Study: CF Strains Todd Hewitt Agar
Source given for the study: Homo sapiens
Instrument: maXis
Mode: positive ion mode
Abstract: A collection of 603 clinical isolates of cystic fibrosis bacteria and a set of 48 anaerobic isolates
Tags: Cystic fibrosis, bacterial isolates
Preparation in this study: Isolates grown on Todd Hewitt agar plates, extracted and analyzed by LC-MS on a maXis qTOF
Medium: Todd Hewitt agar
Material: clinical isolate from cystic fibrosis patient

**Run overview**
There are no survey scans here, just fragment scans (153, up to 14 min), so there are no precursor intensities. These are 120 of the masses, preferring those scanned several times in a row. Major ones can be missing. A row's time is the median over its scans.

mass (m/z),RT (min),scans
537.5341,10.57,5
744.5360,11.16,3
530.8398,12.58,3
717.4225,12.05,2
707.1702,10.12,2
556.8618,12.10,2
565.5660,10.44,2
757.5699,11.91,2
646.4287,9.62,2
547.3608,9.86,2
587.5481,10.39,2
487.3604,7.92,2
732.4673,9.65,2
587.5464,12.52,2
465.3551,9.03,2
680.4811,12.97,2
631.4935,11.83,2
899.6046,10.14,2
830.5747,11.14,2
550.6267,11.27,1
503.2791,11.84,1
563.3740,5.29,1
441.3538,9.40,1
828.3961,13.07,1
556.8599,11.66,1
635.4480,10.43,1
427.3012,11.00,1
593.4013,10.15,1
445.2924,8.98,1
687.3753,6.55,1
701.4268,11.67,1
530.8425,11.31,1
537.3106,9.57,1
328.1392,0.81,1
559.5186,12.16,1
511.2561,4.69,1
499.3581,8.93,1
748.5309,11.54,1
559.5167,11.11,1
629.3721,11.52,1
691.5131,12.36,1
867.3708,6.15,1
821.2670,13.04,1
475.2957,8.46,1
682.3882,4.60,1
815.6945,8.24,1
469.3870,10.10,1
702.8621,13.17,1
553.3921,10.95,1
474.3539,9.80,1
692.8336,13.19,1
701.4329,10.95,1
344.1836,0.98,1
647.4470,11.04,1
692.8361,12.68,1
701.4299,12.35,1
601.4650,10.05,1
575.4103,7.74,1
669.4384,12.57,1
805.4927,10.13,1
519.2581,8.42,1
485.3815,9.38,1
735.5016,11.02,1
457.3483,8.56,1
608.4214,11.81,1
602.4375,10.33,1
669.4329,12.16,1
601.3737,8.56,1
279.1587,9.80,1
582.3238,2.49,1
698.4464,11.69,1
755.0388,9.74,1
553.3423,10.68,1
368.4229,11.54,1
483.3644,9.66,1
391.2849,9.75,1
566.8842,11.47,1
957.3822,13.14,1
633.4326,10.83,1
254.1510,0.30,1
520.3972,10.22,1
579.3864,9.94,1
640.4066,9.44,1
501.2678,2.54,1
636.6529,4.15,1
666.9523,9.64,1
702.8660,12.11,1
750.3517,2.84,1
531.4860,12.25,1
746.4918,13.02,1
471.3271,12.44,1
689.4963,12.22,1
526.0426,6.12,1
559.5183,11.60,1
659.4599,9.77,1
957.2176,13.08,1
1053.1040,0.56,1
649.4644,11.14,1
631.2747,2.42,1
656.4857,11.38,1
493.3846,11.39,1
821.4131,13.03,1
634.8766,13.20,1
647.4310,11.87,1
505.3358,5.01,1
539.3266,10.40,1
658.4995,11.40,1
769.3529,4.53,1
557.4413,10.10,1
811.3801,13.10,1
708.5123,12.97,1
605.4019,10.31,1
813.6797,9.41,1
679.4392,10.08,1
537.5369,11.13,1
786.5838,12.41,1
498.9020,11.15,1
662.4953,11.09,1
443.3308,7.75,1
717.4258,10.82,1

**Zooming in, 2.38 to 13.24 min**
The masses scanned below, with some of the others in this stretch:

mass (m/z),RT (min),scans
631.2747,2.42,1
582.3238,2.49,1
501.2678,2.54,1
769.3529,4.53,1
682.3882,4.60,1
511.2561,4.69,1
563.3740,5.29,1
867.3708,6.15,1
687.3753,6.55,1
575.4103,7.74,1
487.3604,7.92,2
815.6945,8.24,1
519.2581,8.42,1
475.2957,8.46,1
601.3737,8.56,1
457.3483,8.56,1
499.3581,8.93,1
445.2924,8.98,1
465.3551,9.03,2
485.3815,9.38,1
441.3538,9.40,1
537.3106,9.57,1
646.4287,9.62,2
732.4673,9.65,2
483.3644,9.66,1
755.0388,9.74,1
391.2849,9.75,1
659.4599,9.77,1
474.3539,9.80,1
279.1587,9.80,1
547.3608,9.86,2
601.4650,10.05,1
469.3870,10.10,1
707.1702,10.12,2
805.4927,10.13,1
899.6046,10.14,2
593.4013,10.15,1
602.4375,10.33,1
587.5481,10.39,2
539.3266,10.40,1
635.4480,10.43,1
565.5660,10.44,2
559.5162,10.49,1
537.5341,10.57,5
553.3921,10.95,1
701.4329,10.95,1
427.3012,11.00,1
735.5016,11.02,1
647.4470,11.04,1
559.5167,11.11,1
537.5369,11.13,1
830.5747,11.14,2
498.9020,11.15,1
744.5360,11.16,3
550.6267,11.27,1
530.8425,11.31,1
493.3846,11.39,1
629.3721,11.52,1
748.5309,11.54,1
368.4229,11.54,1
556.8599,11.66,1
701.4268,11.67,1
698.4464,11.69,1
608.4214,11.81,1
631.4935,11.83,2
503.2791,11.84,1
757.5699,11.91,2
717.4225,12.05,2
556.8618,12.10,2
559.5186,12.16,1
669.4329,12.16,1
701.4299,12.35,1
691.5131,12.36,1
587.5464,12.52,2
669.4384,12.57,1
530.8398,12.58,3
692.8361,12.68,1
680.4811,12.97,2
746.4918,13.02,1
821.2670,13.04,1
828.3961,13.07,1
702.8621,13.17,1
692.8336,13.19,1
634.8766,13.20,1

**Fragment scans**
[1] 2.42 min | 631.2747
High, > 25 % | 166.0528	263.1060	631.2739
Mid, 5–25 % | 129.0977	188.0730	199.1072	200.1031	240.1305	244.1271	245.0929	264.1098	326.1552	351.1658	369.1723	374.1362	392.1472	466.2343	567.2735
C26H43N6O10S+; most likely C26H42N6O10S as [M+H]+. No structure assigned. Confidence 0.85.
Peak formulas, by exact mass: 631.2739 C26H43N6O10S+ precursor; 567.2735 C25H39N6O9+ (CH4OS lost); 240.1305 C6H18N5O5+; 200.1031 C8H14N3O3+; 199.1072 C9H15N2O3+; 188.0730 C8H14NO2S+; 166.0528 C5H12NO3S+
Chance of each structure for C26H42N6O10S [M+H]+: CS(=O)CCC(NC(=O)C1CCCN1C(=O)C(CCC(=O)O)NC(=O)C(CCCCN)NC(=O)C1CCC(=O)N1)C(=O)O (in silico) 0.23; other 0.77

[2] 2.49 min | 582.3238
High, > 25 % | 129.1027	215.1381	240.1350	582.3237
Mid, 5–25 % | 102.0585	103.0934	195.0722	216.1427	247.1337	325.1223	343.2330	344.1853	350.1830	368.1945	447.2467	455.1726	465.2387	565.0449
C26H44N7O8+; most likely C26H43N7O8 as [M+H]+. No structure assigned. This scan alone may not settle the call. Confidence 0.90.
Peak formulas, by exact mass: 582.3237 C26H44N7O8+ precursor; 368.1945 C16H26N5O5+; 350.1830 C16H24N5O4+; 343.2330 C16H31N4O4+; 247.1337 C15H19O3+; 215.1381 C10H19N2O3+; 195.0722 C4H11N4O5+; 129.1027 C6H13N2O+

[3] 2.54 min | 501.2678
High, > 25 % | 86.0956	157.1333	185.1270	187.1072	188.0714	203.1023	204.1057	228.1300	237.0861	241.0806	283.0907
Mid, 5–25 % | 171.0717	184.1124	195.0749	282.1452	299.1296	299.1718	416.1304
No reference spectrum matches. Formula: undetermined. Small ions: 86.0956 C5H12N+. Commonly read as 86.0956 (leucine or isoleucine immonium), though other structures fit.

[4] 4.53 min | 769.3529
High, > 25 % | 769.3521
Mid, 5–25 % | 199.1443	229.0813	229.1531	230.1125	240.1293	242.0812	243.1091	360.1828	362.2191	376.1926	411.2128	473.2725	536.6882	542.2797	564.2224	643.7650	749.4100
C39H50N6NaO9+; most likely C39H50N6O9 as [M+Na]+. No structure assigned. Another ion of the same compound would help confirm this. Confidence 0.79.
Peak formulas, by exact mass: 769.3521 C39H50N6NaO9+ precursor; 242.0812 C14H12NO3+

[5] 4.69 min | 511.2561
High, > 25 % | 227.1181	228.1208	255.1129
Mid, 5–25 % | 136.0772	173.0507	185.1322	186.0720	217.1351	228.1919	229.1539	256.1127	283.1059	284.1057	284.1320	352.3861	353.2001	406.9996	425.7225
C27H35N4O6+; most likely C27H34N4O6 as [M+H]+. No structure assigned. This scan alone may not settle the call. Confidence 0.89.
Peak formulas, by exact mass: 353.2001 C25H25N2+; 283.1059 C16H15N2O3+; 256.1127 C19H14N+; 255.1129 C15H15N2O2+; 229.1539 C11H21N2O3+; 227.1181 C14H15N2O+; 186.0720 C3H12N3O6+; 185.1322 C14H17+

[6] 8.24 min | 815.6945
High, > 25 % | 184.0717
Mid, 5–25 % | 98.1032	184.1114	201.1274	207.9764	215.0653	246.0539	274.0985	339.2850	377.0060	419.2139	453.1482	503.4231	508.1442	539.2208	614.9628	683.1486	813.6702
Tentatively the lipid SM 42:1;O2 (C47H95N2O6P, [M+H]+). This scan alone may not settle the call. Confidence 0.64.
Peak formulas, by exact mass: 503.4231 C29H60O4P+; 201.1274 C14H17O+; 184.1114 C13H14N+; 184.0717 C5H15NO4P+

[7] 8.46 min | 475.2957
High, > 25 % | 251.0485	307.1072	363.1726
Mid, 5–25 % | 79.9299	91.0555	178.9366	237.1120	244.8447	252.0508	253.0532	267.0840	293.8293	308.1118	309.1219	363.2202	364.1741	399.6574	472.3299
Ion formula probably C28H44O4P+. This scan alone may not settle the call.

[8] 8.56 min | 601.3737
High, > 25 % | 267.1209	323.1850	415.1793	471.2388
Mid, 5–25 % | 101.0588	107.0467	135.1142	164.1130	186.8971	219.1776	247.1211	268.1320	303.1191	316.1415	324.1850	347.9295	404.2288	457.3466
C35H53O8+; most likely C35H52O8 as [M+H]+. No structure assigned. This scan alone may not settle the call. Confidence 0.74.
Peak formulas, by exact mass: 471.2388 C27H35O7+ (C8H18O lost); 457.3466 C33H45O+; 323.1850 C18H27O5+; 303.1191 C17H19O5+; 267.1209 C14H19O5+; 101.0588 C5H9O2+

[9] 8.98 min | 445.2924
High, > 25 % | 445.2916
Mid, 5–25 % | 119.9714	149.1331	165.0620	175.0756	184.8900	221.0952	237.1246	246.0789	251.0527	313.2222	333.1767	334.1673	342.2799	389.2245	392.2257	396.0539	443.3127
Ion formula probably C25H42NaO5+. Another ion of the same compound would help confirm this.

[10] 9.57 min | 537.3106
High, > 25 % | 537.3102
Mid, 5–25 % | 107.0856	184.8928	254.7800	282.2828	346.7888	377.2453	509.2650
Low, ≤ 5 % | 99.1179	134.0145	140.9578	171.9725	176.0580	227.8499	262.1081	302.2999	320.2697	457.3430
Ion formula probably C31H47NaO4P+. Another ion of the same compound would help confirm this.

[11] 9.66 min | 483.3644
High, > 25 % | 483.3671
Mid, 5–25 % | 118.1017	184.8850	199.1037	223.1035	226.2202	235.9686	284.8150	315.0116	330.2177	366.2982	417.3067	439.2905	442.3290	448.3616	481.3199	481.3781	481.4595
Ion formula probably C26H52NaO6+. Another ion of the same compound would help confirm this.

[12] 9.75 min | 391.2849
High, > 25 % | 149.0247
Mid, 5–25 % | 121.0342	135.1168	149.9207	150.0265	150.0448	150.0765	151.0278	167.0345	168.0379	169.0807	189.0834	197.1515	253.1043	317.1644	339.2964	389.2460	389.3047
C24H39O4+; most likely C24H38O4 as [M+H]+. No structure assigned.

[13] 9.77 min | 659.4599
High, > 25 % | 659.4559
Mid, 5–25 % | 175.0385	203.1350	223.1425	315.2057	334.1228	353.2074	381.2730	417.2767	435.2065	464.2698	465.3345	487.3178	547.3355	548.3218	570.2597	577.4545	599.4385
C36H64N2NaO7+; most likely C36H64N2O7 as [M+Na]+. No structure assigned. This scan alone may not settle the call. Confidence 0.84.
Peak formulas, by exact mass: 659.4559 C36H64N2NaO7+ precursor; 599.4385 C34H60N2NaO5+ (C2H4O2 lost); 547.3355 C28H48N2NaO7+ (C8H16 lost); 435.2065 C20H32N2NaO7+; 417.2767 C24H37N2O4+; 175.0385 C10H7O3+

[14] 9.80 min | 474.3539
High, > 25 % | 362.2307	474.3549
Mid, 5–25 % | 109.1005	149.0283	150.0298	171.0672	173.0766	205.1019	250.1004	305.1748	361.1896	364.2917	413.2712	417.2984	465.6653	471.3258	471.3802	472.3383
Ion formula probably C29H48NO4+. This scan alone may not settle the call.

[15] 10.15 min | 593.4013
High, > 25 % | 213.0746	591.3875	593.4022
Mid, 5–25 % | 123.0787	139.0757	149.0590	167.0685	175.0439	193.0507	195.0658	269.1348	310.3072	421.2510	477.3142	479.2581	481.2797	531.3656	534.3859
C32H58NaO8+; most likely C32H58O8 as [M+Na]+. No structure assigned.

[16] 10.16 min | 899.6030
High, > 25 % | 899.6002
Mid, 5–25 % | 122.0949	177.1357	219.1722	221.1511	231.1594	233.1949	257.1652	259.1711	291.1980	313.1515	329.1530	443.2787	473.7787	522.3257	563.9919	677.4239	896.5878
Ion formula probably C56H83O9+. Another ion of the same compound would help confirm this.

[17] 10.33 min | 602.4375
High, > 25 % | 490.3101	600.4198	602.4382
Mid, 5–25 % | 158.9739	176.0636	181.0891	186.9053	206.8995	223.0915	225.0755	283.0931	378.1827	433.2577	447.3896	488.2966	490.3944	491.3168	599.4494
Ion formula probably C34H61NNaO6+. This scan alone may not settle the call.

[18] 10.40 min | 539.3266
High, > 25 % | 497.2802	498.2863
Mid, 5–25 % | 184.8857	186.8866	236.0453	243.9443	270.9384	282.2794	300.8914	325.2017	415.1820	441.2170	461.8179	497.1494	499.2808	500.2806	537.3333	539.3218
C31H49NaO4P+; most likely C31H49O4P as [M+Na]+. No structure assigned. Another ion of the same compound would help confirm this. Confidence 0.88.
Peak formulas, by exact mass: 539.3218 C31H49NaO4P+ precursor; 497.2802 C28H43NaO4P+ (C3H6 lost); 441.2170 C24H35NaO4P+ (C7H14 lost)

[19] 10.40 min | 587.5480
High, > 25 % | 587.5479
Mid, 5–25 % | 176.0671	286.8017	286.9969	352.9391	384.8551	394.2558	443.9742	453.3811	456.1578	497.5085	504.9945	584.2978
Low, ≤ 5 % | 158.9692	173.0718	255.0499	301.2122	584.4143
Ion formula probably C36H72N2NaO2+. Another ion of the same compound would help confirm this.

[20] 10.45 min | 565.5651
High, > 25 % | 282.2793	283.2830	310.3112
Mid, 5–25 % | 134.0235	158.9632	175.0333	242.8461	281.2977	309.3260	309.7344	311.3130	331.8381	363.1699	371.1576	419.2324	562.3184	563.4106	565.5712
Composition C36H73N2O2+; not identified further. This scan alone may not settle the call.

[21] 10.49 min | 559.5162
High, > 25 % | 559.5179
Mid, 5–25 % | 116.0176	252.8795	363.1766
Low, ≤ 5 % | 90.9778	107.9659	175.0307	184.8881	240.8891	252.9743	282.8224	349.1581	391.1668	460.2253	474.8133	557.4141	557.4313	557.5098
Ion formula probably C34H68N2NaO2+. Another ion of the same compound would help confirm this.

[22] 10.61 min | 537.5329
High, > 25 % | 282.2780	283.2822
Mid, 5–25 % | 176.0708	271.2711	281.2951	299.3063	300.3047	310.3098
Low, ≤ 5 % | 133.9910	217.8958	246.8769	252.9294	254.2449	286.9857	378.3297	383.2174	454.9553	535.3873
C34H69N2O2+; most likely C34H68N2O2 as [M+H]+. No structure assigned. This scan alone may not settle the call. Confidence 0.72.
Peak formulas, by exact mass: 310.3098 C20H40NO+; 299.3063 C18H39N2O+; 282.2780 C18H36NO+; 281.2951 C18H37N2+; 254.2449 C16H32NO+
Chance of each structure for C34H68N2O2 [M+H]+: N-[2-(hexadecanoylamino)ethyl]hexadecanamide, CCCCCCCCCCCCCCCC(=O)NCCNC(=O)CCCCCCCCCCCCCCC 0.15; 2-hexyl-N-[2-(2-hexyldecanoylamino)ethyl]decanamide, CCCCCCCCC(CCCCCC)C(=O)NCCNC(=O)C(CCCCCC)CCCCCCCC 0.03; other 0.82

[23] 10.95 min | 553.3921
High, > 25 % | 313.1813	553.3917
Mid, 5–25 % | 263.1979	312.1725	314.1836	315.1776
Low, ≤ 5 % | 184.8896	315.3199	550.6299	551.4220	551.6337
Ion formula probably C30H58NaO5S+. Confidence 0.67.
Chance of each structure for C30H58O5S [M+Na]+: Didodecyl 3,3'-sulphinylbispropionate, CCCCCCCCCCCCOC(=O)CC[S+]([O-])CCC(=O)OCCCCCCCCCCCC 0.35; other 0.65

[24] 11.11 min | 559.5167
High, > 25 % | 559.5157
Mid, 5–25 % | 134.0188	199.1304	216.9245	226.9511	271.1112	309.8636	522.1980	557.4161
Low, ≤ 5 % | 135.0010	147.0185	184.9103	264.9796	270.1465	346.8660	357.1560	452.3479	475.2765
Ion formula probably C34H68N2NaO2+. Another ion of the same compound would help confirm this.

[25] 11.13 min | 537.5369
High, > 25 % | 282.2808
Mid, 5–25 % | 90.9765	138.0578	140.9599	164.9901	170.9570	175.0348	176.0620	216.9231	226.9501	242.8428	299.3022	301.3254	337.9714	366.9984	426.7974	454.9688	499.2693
Ion formula probably C34H69N2O2+. Some main peaks are unassigned, so the spectrum may be mixed.

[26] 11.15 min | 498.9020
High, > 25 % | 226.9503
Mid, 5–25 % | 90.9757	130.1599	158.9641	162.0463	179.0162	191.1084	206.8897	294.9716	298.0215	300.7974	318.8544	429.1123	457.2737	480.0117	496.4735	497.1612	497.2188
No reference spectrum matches. Formula: undetermined. Small ions: 130.1599 C8H20N+.

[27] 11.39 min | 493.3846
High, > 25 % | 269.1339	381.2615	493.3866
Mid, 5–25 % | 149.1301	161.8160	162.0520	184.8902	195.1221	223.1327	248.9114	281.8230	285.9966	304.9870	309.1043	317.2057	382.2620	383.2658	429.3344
C28H54NaO5+; most likely C28H54O5 as [M+Na]+. No structure assigned. This scan alone may not settle the call. Confidence 0.77.
Peak formulas, by exact mass: 493.3866 C28H54NaO5+ precursor; 381.2615 C20H38NaO5+ (C8H16 lost); 223.1327 C13H19O3+; 195.1221 C8H19O5+
Chance of each structure for C28H54O5 [M+Na]+: 2-ethylhexyl 6-[6-(2-ethylhexoxy)-6-oxohexoxy]hexanoate, CCCCC(CC)COC(=O)CCCCCOCCCCCC(=O)OCC(CC)CCCC 0.17; other 0.83

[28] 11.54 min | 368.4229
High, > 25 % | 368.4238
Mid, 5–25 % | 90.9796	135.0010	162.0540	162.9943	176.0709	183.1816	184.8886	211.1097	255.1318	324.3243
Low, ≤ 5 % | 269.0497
Ion formula probably C25H54N+. This scan alone may not settle the call.

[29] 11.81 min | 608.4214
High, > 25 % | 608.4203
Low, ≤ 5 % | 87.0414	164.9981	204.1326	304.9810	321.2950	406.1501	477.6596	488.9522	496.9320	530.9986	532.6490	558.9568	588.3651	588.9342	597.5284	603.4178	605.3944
Ion formula probably C36H60NNaO3P+. Another ion of the same compound would help confirm this.

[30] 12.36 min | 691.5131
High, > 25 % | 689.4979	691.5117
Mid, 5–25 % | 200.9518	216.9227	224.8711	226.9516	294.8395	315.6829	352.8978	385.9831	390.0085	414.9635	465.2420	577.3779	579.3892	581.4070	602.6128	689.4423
Ion formula probably C41H71O8+.

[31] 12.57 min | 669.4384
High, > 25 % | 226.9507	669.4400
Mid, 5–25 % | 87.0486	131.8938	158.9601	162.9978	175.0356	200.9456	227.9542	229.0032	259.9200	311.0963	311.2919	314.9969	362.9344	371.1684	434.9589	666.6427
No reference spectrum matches. Formula: undetermined.

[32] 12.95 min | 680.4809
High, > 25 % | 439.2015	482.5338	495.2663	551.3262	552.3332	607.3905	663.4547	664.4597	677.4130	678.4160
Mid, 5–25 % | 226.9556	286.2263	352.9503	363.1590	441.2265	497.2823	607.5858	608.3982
Ion formula probably C42H67NO4P+.

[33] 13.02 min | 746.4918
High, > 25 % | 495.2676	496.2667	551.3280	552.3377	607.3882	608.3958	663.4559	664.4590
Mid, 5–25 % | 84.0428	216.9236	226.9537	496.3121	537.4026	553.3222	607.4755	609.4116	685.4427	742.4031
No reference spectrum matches. Candidate ion formulas, none certain: C37H74NNaO10P+, score 0.10.

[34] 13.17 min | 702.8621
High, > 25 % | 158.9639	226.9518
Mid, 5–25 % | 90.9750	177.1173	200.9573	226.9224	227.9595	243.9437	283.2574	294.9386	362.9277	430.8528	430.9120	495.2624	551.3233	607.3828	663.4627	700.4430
Likely salt cluster ion. This scan alone may not settle the call. Confidence 0.80.

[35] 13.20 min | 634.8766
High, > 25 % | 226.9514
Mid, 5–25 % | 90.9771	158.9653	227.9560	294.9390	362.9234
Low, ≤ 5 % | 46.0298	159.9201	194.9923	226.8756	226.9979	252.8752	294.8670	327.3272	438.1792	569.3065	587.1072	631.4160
Likely salt cluster ion. This scan alone may not settle the call. Confidence 0.78.

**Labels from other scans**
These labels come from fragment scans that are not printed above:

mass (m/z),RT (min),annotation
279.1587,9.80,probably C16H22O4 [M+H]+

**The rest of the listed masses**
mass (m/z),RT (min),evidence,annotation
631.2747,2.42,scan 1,probably C26H42N6O10S [M+H]+
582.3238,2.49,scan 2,probably C26H43N7O8 [M+H]+
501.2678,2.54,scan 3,unlabelled
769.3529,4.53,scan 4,probably C39H50N6O9 [M+Na]+
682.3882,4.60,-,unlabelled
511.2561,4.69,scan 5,probably C27H34N4O6 [M+H]+
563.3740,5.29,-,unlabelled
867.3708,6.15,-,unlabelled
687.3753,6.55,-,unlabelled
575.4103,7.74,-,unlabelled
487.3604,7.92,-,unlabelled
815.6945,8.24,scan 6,"tentatively SM 42:1;O2, C47H95N2O6P [M+H]+"
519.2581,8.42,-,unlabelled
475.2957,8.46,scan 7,tentatively C28H44O4P+
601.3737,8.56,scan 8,probably C35H52O8 [M+H]+
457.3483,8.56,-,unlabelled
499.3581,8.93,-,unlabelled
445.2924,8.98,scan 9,tentatively C25H42NaO5+
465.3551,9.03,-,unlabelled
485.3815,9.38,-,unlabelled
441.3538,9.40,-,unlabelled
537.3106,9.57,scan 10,tentatively C31H47NaO4P+
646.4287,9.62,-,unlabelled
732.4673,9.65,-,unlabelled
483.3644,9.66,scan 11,tentatively C26H52NaO6+
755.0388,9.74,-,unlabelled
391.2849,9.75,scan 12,probably C24H38O4 [M+H]+
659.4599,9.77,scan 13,probably C36H64N2O7 [M+Na]+
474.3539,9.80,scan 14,tentatively C29H48NO4+
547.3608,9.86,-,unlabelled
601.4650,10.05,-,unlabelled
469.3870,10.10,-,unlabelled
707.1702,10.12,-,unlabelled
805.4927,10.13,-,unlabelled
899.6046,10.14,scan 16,tentatively C56H83O9+
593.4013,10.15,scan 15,probably C32H58O8 [M+Na]+
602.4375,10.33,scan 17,tentatively C34H61NNaO6+
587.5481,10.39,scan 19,tentatively C36H72N2NaO2+
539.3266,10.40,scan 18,probably C31H49O4P [M+Na]+
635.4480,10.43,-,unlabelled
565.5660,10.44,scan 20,probably C36H73N2O2+
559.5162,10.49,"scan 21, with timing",probably [M+Na]+ of the molecule that gives 537.5341 (C34H68N2O2)
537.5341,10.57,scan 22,probably C34H68N2O2 [M+H]+
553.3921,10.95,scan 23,tentatively C30H58NaO5S+
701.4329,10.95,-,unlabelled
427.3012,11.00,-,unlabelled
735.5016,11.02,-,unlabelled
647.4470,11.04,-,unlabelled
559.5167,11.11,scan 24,tentatively C34H68N2NaO2+
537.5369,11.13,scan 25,tentatively C34H69N2O2+ (the spectrum may be mixed)
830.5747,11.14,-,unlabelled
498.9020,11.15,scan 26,unlabelled
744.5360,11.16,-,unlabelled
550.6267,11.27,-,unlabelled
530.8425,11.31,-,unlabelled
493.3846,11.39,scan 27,probably C28H54O5 [M+Na]+
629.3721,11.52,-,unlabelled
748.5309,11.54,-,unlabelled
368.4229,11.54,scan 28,tentatively C25H54N+
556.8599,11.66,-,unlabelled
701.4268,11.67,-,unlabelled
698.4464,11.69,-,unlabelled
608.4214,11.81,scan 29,tentatively C36H60NNaO3P+
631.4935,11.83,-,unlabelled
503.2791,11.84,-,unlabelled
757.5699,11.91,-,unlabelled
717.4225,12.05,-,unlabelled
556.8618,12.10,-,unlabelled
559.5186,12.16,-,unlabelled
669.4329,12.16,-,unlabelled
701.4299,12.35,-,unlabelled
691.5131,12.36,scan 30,tentatively C41H71O8+
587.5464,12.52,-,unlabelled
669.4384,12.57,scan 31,unlabelled
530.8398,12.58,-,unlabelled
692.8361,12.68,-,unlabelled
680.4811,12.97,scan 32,tentatively C42H67NO4P+
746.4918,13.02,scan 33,unlabelled
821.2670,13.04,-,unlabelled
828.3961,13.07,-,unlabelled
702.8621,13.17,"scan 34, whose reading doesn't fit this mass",unlabelled
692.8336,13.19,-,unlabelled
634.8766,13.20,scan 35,probably a salt cluster ion

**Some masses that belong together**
- At 10.57 min, 2 masses probably come from one molecule, C34H68N2O2: 537.5341 [M+H]+ and 559.5162 [M+Na]+.